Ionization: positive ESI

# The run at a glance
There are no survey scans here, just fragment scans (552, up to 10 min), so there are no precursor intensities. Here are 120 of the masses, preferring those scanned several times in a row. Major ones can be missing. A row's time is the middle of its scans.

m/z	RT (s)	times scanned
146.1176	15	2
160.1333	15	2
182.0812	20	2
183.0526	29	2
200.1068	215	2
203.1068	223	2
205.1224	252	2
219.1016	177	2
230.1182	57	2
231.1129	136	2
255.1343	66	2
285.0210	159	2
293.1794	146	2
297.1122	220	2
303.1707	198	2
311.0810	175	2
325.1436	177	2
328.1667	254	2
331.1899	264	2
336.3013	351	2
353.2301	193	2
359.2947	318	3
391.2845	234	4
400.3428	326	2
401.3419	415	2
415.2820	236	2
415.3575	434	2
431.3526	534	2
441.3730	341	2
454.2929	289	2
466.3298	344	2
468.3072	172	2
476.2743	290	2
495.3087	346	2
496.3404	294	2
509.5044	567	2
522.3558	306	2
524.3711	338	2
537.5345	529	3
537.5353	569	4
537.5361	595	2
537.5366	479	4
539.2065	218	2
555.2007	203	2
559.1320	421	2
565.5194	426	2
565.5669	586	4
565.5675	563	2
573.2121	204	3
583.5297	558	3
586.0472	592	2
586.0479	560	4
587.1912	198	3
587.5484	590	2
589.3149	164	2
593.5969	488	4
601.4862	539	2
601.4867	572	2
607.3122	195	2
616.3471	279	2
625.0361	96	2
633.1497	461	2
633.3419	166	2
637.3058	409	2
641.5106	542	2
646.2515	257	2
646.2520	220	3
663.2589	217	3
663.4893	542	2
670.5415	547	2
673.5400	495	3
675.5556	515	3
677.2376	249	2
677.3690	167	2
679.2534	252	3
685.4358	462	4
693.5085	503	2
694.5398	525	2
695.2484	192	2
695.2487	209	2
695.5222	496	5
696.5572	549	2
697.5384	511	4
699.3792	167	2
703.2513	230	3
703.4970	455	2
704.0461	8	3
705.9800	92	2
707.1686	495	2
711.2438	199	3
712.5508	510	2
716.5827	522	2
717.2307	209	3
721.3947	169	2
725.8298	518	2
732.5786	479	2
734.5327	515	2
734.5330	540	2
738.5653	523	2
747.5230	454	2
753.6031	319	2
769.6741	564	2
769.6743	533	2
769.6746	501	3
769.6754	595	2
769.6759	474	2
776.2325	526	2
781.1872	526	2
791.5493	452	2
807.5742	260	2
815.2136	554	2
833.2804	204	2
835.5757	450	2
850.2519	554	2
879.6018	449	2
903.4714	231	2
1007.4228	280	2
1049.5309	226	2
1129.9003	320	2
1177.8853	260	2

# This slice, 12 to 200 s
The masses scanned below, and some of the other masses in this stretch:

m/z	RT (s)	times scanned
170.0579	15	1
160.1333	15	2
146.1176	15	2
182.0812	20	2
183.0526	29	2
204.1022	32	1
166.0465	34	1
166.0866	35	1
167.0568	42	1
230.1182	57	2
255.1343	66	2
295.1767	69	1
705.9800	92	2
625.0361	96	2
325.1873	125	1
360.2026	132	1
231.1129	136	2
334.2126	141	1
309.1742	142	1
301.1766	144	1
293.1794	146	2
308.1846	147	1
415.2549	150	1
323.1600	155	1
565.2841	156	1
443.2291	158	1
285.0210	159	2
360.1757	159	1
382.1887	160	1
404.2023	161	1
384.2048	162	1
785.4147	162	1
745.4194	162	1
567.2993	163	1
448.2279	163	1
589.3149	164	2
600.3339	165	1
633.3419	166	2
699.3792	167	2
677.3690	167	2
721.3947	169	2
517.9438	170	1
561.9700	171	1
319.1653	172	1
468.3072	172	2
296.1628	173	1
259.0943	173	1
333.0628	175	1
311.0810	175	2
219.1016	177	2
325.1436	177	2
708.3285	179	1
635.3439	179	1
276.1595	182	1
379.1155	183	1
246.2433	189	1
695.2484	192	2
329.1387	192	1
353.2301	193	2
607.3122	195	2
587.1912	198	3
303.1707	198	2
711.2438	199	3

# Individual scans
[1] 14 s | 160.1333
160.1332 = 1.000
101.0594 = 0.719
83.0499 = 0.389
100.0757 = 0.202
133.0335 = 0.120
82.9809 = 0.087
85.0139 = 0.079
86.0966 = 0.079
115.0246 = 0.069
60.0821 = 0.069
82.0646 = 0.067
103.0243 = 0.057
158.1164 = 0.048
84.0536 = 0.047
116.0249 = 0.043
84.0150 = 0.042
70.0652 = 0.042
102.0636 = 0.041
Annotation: Composition C8H18NO2+; not identified further.
Fragment ions:
m/z 70.0652 C4H8N+ (loss of C4H10O2)
m/z 82.0646 C5H8N+
m/z 83.0499 C5H7O+
m/z 86.0966 C5H12N+ (loss of C3H6O2)
m/z 100.0757 C5H10NO+ (loss of C3H8O)
m/z 101.0594 C5H9O2+ (loss of C3H9N)
m/z 160.1332 precursor

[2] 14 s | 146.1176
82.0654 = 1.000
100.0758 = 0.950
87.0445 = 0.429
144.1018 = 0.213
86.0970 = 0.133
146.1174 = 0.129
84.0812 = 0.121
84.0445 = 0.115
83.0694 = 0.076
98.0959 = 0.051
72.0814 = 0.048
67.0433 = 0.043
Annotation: Composition C7H16NO2+; not identified further.
Fragment ions:
m/z 72.0814 C4H10N+ (loss of C3H6O2)
m/z 82.0654 C5H8N+
m/z 84.0445 C4H6NO+
m/z 84.0812 C5H10N+ (loss of C2H6O2)
m/z 86.0970 C5H12N+ (loss of C2H4O2)
m/z 87.0445 C4H7O2+ (loss of C3H9N)
m/z 98.0959 C6H12N+ (loss of CH4O2)
m/z 100.0758 C5H10NO+ (loss of C2H6O)
m/z 146.1174 precursor

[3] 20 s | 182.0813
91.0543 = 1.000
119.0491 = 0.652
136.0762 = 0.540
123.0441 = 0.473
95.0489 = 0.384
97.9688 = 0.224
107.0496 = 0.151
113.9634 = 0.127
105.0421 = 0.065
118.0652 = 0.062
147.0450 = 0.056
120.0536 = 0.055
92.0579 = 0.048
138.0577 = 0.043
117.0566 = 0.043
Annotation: Tentative: Tyrosine (C9H11NO3, [M+H]+), NC(Cc1ccc(O)cc1)C(=O)O, or a close isomer.
Fragment ions:
m/z 91.0543 C7H7+ (loss of C2H5NO3)
m/z 95.0489 C6H7O+ (loss of C3H5NO2)
m/z 107.0496 C7H7O+ (loss of C2H5NO2)
m/z 118.0652 C8H8N+ (loss of CH2O2 + H2O)
m/z 119.0491 C8H7O+ (loss of CH5NO2)
m/z 123.0441 C7H7O2+ (loss of C2H5NO)
m/z 136.0762 C8H10NO+ (loss of CH2O2)
m/z 147.0450 C9H7O2+ (loss of H2O + NH3)

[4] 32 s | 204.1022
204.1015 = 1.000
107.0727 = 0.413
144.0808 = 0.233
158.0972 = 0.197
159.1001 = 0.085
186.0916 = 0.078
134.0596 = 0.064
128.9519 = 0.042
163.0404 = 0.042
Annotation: Composition C12H14NO2+; not identified further.
Structure candidates for C12H13NO2 [M+H]+, most likely first:
Cc1ccc(Cc2ccc(CO)o2)cn1 (in silico) (11%)
other (89%)
Fragment ions:
m/z 107.0727 C7H9N+•
m/z 134.0596 C8H8NO+ (loss of C4H6O)
m/z 144.0808 C10H10N+ (loss of C2H4O2)
m/z 158.0972 C11H12N+ (loss of CH2O2)
m/z 186.0916 C12H12NO+ (loss of H2O)
m/z 204.1015 precursor

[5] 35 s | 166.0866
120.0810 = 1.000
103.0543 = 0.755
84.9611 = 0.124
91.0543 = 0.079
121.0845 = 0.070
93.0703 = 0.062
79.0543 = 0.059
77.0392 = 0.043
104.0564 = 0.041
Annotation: C9H11NO2, seen as [M+H]+. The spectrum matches Phenylalanine, NC(Cc1ccccc1)C(=O)O (MSI level 2). Isomers are not excluded.
Fragment ions:
m/z 79.0543 C6H7+ (*c1ccccc1)
m/z 91.0543 C7H7+ benzyl/tropylium
m/z 93.0703 C7H9+ (*Cc1ccccc1)
m/z 103.0543 C8H7+ (loss of CH5NO2)
m/z 120.0810 C8H10N+ phenylalanine immonium

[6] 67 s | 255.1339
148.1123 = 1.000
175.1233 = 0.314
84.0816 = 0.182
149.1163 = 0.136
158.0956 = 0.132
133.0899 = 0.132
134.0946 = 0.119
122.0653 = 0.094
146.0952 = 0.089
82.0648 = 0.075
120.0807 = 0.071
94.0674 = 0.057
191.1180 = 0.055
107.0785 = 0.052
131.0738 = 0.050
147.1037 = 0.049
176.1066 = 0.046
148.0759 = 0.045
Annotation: Ion C12H19N2O4+, likely [M+H]+ of C12H18N2O4; structure open.
Fragment ions:
m/z 82.0648 C5H8N+
m/z 84.0816 C5H10N+
m/z 120.0807 C8H10N+
m/z 148.0759 C9H10NO+
m/z 148.1123 C10H14N+
m/z 158.0956 C11H12N+
m/z 175.1233 C11H15N2+ (loss of CH4O4)
m/z 176.1066 C11H14NO+ (loss of CH5NO3)
m/z 191.1180 C11H15N2O+ (loss of CH2O2 + H2O)

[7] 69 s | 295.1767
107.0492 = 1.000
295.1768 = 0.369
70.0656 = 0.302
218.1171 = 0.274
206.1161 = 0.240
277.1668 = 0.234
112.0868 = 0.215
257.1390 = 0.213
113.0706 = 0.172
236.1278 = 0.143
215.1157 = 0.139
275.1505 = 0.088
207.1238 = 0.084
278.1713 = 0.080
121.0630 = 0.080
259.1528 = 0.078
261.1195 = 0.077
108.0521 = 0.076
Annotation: Ion C14H23N4O3+, likely [M+H]+ of C14H22N4O3; structure open.
Structure candidates for C14H22N4O3 [M+H]+, most likely first:
N=C(N)NCC(O)CCNC(=O)CCc1ccc(O)cc1 (in silico) (14%)
N=C(N)NCCC(O)CNC(=O)CCc1ccc(O)cc1 (in silico) (5%)
other (81%)
Fragment ions:
m/z 70.0656 C4H8N+
m/z 107.0492 C7H7O+
m/z 112.0868 C5H10N3+
m/z 113.0706 C5H9N2O+
m/z 206.1161 C10H14N4O+•
m/z 207.1238 C10H15N4O+ (loss of C4H8O2)
m/z 218.1171 C13H16NO2+ (loss of CH7N3O)
m/z 236.1278 C13H18NO3+ (loss of CH5N3)
m/z 277.1668 C14H21N4O2+ (loss of H2O)
m/z 295.1768 precursor

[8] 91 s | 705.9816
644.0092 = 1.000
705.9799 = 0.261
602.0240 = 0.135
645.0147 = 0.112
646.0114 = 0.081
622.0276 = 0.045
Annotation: Level 4: C19H22FNO20S2 | [M+K]+.
Fragment ions:
m/z 602.0240 C17H22FKNO17S+
m/z 622.0276 C19H21KNO20+ (loss of HFS2)
m/z 644.0092 C19H22FKO19S+•
m/z 705.9799 precursor

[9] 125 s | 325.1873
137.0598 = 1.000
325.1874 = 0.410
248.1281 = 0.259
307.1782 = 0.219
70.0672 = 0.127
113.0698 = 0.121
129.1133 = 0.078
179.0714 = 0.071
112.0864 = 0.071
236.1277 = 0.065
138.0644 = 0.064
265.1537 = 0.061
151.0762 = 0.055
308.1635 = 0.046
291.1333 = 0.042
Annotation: Ion C15H25N4O4+, likely [M+H]+ of C15H24N4O4; structure open.
Structure candidates for C15H24N4O4 [M+H]+, most likely first:
COc1cc(CCC(=O)NCCC(O)CNC(=N)N)ccc1O (in silico) (16%)
other (84%)
Fragment ions:
m/z 112.0864 C5H10N3+
m/z 129.1133 C5H13N4+
m/z 137.0598 C8H9O2+
m/z 151.0762 C9H11O2+
m/z 179.0714 C10H11O3+
m/z 236.1277 C13H18NO3+ (loss of C2H7N3O)
m/z 248.1281 C14H18NO3+ (loss of CH7N3O)
m/z 325.1874 precursor

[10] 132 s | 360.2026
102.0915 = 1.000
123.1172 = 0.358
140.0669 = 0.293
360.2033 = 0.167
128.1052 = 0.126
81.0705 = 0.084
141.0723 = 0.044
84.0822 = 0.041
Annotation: Ion C17H30NO7+, likely [M+H]+ of C17H29NO7; structure open.
Structure candidates for C17H29NO7 [M+H]+, most likely first:
CC1(C)CC(OC(=O)CC(CC(=O)O)C(=O)O)CC(C)(C)N1CCO (in silico) (13%)
other (87%)
Fragment ions:
m/z 81.0705 C6H9+
m/z 102.0915 C5H12NO+
m/z 123.1172 C9H15+
m/z 360.2033 precursor

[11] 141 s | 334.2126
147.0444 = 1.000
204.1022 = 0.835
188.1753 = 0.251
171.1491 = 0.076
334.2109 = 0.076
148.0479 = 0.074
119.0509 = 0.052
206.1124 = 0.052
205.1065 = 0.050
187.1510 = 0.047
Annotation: Ion C18H28N3O3+, likely [M+H]+ of C18H27N3O3; structure open.
Structure candidates for C18H27N3O3 [M+H]+, most likely first:
CC(=O)NCCCCNCCCNC(=O)C=Cc1ccc(O)cc1 (in silico) (16%)
CC(=O)NCCCNCCCCNC(=O)C=Cc1ccc(O)cc1 (in silico) (8%)
other (76%)
Fragment ions:
m/z 147.0444 C9H7O2+
m/z 171.1491 C9H19N2O+
m/z 188.1753 C9H22N3O+
m/z 204.1022 C12H14NO2+
m/z 334.2109 precursor

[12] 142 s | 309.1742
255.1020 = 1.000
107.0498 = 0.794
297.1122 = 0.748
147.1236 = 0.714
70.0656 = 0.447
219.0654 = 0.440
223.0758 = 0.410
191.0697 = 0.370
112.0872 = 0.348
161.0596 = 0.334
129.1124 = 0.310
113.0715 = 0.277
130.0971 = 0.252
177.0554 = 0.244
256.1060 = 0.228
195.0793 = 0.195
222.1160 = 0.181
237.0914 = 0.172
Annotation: Likely metal adduct ion.

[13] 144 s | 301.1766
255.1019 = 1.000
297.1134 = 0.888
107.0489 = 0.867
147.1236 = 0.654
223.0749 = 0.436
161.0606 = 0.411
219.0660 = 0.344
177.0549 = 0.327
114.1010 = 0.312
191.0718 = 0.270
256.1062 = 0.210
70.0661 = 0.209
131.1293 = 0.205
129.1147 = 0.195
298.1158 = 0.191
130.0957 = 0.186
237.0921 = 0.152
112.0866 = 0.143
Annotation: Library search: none. Formula: undetermined. Low-mass fragments fit 147.1236 C5H15N4O+, 131.1293 C5H15N4+, 112.0866 C5H10N3+, 107.0489 C7H7O+.

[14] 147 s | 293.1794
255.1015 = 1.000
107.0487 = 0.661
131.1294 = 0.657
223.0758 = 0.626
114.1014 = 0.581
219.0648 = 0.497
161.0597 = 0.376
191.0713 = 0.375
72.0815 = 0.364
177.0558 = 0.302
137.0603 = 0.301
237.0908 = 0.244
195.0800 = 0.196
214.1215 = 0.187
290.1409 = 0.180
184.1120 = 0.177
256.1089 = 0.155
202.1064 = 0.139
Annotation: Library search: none. Formula: undetermined. Low-mass fragments fit 131.1294 C5H15N4+.

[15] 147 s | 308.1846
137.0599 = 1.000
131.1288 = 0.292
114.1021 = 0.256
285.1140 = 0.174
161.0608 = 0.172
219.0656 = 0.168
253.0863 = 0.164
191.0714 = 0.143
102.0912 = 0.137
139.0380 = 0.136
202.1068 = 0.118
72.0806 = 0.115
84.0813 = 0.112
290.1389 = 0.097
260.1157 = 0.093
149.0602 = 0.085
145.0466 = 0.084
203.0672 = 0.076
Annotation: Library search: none. Formula: undetermined. Low-mass fragments fit 137.0599 C8H9O2+, 131.1288 C5H15N4+, 102.0912 C5H12NO+, 84.0813 C5H10N+, 72.0806 C4H10N+.

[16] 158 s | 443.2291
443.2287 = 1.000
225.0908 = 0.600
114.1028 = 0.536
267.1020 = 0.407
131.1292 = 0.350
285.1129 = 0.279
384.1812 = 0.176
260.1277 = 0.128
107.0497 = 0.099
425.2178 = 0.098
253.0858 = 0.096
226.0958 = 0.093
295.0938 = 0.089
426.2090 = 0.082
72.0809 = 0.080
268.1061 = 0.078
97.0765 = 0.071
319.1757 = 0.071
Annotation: Ion C23H31N4O5+, likely [M+H]+ of C23H30N4O5; structure open.
Fragment ions:
m/z 72.0809 C4H10N+
m/z 97.0765 C5H9N2+
m/z 107.0497 C7H7O+
m/z 114.1028 C5H12N3+
m/z 131.1292 C5H15N4+
m/z 225.0908 C15H13O2+
m/z 253.0858 C16H13O3+
m/z 260.1277 C15H18NO3+
m/z 267.1020 C17H15O3+
m/z 285.1129 C17H17O4+
m/z 319.1757 C16H23N4O3+
m/z 384.1812 C22H26NO5+ (loss of CH5N3)
m/z 425.2178 C23H29N4O4+ (loss of H2O)
m/z 443.2287 precursor

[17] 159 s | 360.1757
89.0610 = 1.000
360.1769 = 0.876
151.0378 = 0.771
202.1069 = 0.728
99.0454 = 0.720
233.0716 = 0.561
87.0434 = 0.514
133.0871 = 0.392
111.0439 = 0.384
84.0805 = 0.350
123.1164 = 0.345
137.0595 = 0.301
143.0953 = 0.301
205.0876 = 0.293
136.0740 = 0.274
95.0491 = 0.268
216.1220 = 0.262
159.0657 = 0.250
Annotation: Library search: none. Formula: undetermined. Low-mass fragments fit 159.0657 C7H11O4+, 123.1164 C9H15+, 111.0439 C6H7O2+, 95.0491 C6H7O+, 84.0805 C5H10N+.

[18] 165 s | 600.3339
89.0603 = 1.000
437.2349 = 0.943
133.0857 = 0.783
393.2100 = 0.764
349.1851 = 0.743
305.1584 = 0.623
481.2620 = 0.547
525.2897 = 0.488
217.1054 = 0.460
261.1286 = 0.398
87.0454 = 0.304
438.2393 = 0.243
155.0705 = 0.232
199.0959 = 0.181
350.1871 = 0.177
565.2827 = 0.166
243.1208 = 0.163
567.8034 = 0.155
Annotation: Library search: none. Formula: undetermined. Low-mass fragments fit 155.0705 C8H11O3+, 133.0857 C6H13O3+, 89.0603 C4H9O2+.

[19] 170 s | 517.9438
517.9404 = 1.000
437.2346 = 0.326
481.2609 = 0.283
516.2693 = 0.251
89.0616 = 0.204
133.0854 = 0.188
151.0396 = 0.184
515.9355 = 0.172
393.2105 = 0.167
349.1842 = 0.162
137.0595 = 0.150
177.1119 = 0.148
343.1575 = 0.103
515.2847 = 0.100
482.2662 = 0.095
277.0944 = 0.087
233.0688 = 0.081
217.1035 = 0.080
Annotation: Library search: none. Formula: undetermined.

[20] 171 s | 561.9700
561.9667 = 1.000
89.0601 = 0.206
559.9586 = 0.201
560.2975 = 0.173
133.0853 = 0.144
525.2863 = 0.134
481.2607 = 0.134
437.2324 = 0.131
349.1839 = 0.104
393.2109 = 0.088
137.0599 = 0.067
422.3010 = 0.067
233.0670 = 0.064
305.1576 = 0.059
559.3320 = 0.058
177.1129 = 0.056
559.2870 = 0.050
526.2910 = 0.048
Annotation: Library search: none. Formula: undetermined. Low-mass fragments fit 137.0599 C8H9O2+, 89.0601 C4H9O2+.

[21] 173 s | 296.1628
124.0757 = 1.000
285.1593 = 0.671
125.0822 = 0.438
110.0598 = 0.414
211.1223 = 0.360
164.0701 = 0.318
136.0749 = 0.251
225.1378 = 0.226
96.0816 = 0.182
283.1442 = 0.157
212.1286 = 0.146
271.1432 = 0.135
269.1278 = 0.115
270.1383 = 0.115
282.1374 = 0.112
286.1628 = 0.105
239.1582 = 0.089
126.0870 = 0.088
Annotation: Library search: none. Formula: undetermined. Low-mass fragments fit 125.0822 C5H9N4+, 124.0757 C7H10NO+, 110.0598 C6H8NO+.

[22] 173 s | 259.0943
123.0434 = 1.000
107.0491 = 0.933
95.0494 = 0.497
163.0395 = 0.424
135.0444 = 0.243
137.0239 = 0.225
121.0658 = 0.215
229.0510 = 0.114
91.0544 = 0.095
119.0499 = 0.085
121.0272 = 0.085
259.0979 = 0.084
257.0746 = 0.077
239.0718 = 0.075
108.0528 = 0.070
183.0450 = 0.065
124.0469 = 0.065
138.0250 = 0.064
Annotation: Ion formula probably C13H16NaO4+.
Fragment ions:
m/z 91.0544 C7H7+
m/z 95.0494 C6H7O+
m/z 107.0491 C7H7O+
m/z 119.0499 C8H7O+
m/z 121.0658 C8H9O+
m/z 123.0434 C7H7O2+
m/z 135.0444 C8H7O2+
m/z 137.0239 C7H5O3+
m/z 163.0395 C9H7O3+ (loss of C4H9NaO)

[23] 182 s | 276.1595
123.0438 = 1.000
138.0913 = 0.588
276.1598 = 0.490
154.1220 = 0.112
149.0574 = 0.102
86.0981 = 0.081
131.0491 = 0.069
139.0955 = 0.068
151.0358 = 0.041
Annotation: Ion C16H22NO3+, likely [M+H]+ of C16H21NO3; structure open.
Structure candidates for C16H21NO3 [M+H]+, most likely first:
O=C(C=CCCc1ccc(O)c(O)c1)N1CCCCC1 (in silico) (19%)
other (81%)
Fragment ions:
m/z 123.0438 C7H7O2+
m/z 131.0491 C9H7O+
m/z 138.0913 C8H12NO+
m/z 154.1220 C9H16NO+
m/z 276.1598 precursor

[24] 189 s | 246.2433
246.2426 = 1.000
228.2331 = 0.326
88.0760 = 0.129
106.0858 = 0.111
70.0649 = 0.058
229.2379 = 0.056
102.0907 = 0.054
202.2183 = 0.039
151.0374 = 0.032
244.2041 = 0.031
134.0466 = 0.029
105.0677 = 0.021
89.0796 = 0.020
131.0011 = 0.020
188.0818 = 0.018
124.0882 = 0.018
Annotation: Composition C14H32NO2+; not identified further.
Fragment ions:
m/z 228.2331 C14H30NO+ (loss of H2O)
m/z 246.2426 precursor

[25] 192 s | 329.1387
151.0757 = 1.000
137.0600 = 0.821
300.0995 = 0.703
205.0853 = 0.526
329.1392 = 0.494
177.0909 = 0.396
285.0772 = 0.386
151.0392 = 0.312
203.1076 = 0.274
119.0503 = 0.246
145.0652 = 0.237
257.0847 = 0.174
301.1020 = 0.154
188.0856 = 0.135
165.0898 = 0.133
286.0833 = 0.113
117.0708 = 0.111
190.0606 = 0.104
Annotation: Composition C19H21O5+; not identified further.
Fragment ions:
m/z 117.0708 C9H9+
m/z 137.0600 C8H9O2+
m/z 145.0652 C10H9O+
m/z 151.0392 C8H7O3+
m/z 151.0757 C9H11O2+
m/z 177.0909 C11H13O2+
m/z 203.1076 C13H15O2+
m/z 205.0853 C12H13O3+
m/z 300.0995 C17H16O5+•
m/z 329.1392 precursor

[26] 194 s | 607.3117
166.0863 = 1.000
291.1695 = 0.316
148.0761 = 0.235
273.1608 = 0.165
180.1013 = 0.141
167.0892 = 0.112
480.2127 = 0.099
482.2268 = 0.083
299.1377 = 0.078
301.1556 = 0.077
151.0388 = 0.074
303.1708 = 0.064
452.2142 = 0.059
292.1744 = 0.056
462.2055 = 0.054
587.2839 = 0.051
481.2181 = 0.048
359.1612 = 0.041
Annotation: Ion C33H43N4O7+, likely [M+H]+ of C33H42N4O7; structure open. Likely class: Tetrapyrroles and derivatives.
Fragment ions:
m/z 148.0761 C9H10NO+
m/z 151.0388 C8H7O3+
m/z 166.0863 C9H12NO2+
m/z 180.1013 C10H14NO2+
m/z 273.1608 C16H21N2O2+
m/z 301.1556 C17H21N2O3+
m/z 303.1708 C17H23N2O3+
m/z 359.1612 C19H23N2O5+
m/z 462.2055 C31H28NO3+
m/z 480.2127 C26H30N3O6+

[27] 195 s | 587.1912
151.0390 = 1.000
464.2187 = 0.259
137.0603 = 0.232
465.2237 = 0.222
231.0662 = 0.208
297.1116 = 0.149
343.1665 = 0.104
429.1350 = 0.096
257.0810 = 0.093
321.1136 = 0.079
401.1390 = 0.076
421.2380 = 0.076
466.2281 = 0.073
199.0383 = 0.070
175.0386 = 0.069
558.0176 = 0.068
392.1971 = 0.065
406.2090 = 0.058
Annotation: Ion formula probably C33H31O10+.
Fragment ions:
m/z 137.0603 C8H9O2+
m/z 151.0390 C8H7O3+
m/z 175.0386 C10H7O3+
m/z 199.0383 C12H7O3+
m/z 231.0662 C13H11O4+
m/z 257.0810 C15H13O4+
m/z 297.1116 C18H17O4+
m/z 401.1390 C25H21O5+
m/z 429.1350 C26H21O6+

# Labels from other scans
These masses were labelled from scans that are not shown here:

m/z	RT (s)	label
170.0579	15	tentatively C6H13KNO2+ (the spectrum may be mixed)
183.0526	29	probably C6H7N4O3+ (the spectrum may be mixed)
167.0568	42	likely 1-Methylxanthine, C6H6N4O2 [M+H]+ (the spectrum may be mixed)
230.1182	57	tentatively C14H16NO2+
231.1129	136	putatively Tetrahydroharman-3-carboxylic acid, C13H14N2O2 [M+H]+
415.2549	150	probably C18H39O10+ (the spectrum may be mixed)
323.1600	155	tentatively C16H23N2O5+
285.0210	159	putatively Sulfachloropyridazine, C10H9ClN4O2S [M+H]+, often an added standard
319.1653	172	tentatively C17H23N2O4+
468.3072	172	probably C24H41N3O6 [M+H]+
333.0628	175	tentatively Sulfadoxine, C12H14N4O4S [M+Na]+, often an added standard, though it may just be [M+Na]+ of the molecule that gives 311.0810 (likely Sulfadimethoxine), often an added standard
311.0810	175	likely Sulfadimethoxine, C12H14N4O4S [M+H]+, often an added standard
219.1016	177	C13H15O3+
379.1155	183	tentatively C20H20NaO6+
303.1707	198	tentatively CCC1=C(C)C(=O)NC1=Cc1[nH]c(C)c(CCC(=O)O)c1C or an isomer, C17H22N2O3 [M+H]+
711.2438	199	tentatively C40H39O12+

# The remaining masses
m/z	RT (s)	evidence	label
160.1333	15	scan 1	C8H18NO2+
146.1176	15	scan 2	C7H16NO2+
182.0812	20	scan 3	tentatively Tyrosine or an isomer, C9H11NO3 [M+H]+
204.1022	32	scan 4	C12H14NO2+
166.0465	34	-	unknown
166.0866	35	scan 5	putatively Phenylalanine, C9H11NO2 [M+H]+
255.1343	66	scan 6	probably C12H18N2O4 [M+H]+
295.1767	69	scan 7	probably C14H22N4O3 [M+H]+
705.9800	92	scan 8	probably C19H22FNO20S2 [M+K]+
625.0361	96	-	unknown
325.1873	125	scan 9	probably C15H24N4O4 [M+H]+
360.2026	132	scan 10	probably C17H29NO7 [M+H]+
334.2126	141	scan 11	probably C18H27N3O3 [M+H]+
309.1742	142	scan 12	probably a metal adduct ion
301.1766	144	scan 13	unknown
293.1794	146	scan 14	unknown
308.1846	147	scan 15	unknown
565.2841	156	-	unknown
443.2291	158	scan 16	probably C23H30N4O5 [M+H]+
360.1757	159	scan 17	unknown
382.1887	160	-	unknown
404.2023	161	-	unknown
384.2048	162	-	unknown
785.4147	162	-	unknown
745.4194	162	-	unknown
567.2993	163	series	probably a PEG-type polymer or detergent, in a series with steps of C2H4O
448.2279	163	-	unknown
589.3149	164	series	probably a PEG-type polymer or detergent, in a series with steps of C2H4O
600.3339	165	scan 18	unknown
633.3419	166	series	probably a PEG-type polymer or detergent, in a series with steps of C2H4O
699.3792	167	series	probably a PEG-type polymer or detergent, in a series with steps of C2H4O
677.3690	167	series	probably a PEG-type polymer or detergent, in a series with steps of C2H4O
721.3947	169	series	probably a PEG-type polymer or detergent, in a series with steps of C2H4O
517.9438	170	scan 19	unknown
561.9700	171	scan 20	unknown
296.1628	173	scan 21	unknown
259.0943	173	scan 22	tentatively C13H16NaO4+
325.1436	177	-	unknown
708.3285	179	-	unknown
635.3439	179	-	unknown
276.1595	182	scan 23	probably C16H21NO3 [M+H]+
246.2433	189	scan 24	C14H32NO2+
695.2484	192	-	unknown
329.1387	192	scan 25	C19H21O5+
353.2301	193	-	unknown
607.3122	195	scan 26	probably C33H42N4O7 [M+H]+
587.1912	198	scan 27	tentatively C33H31O10+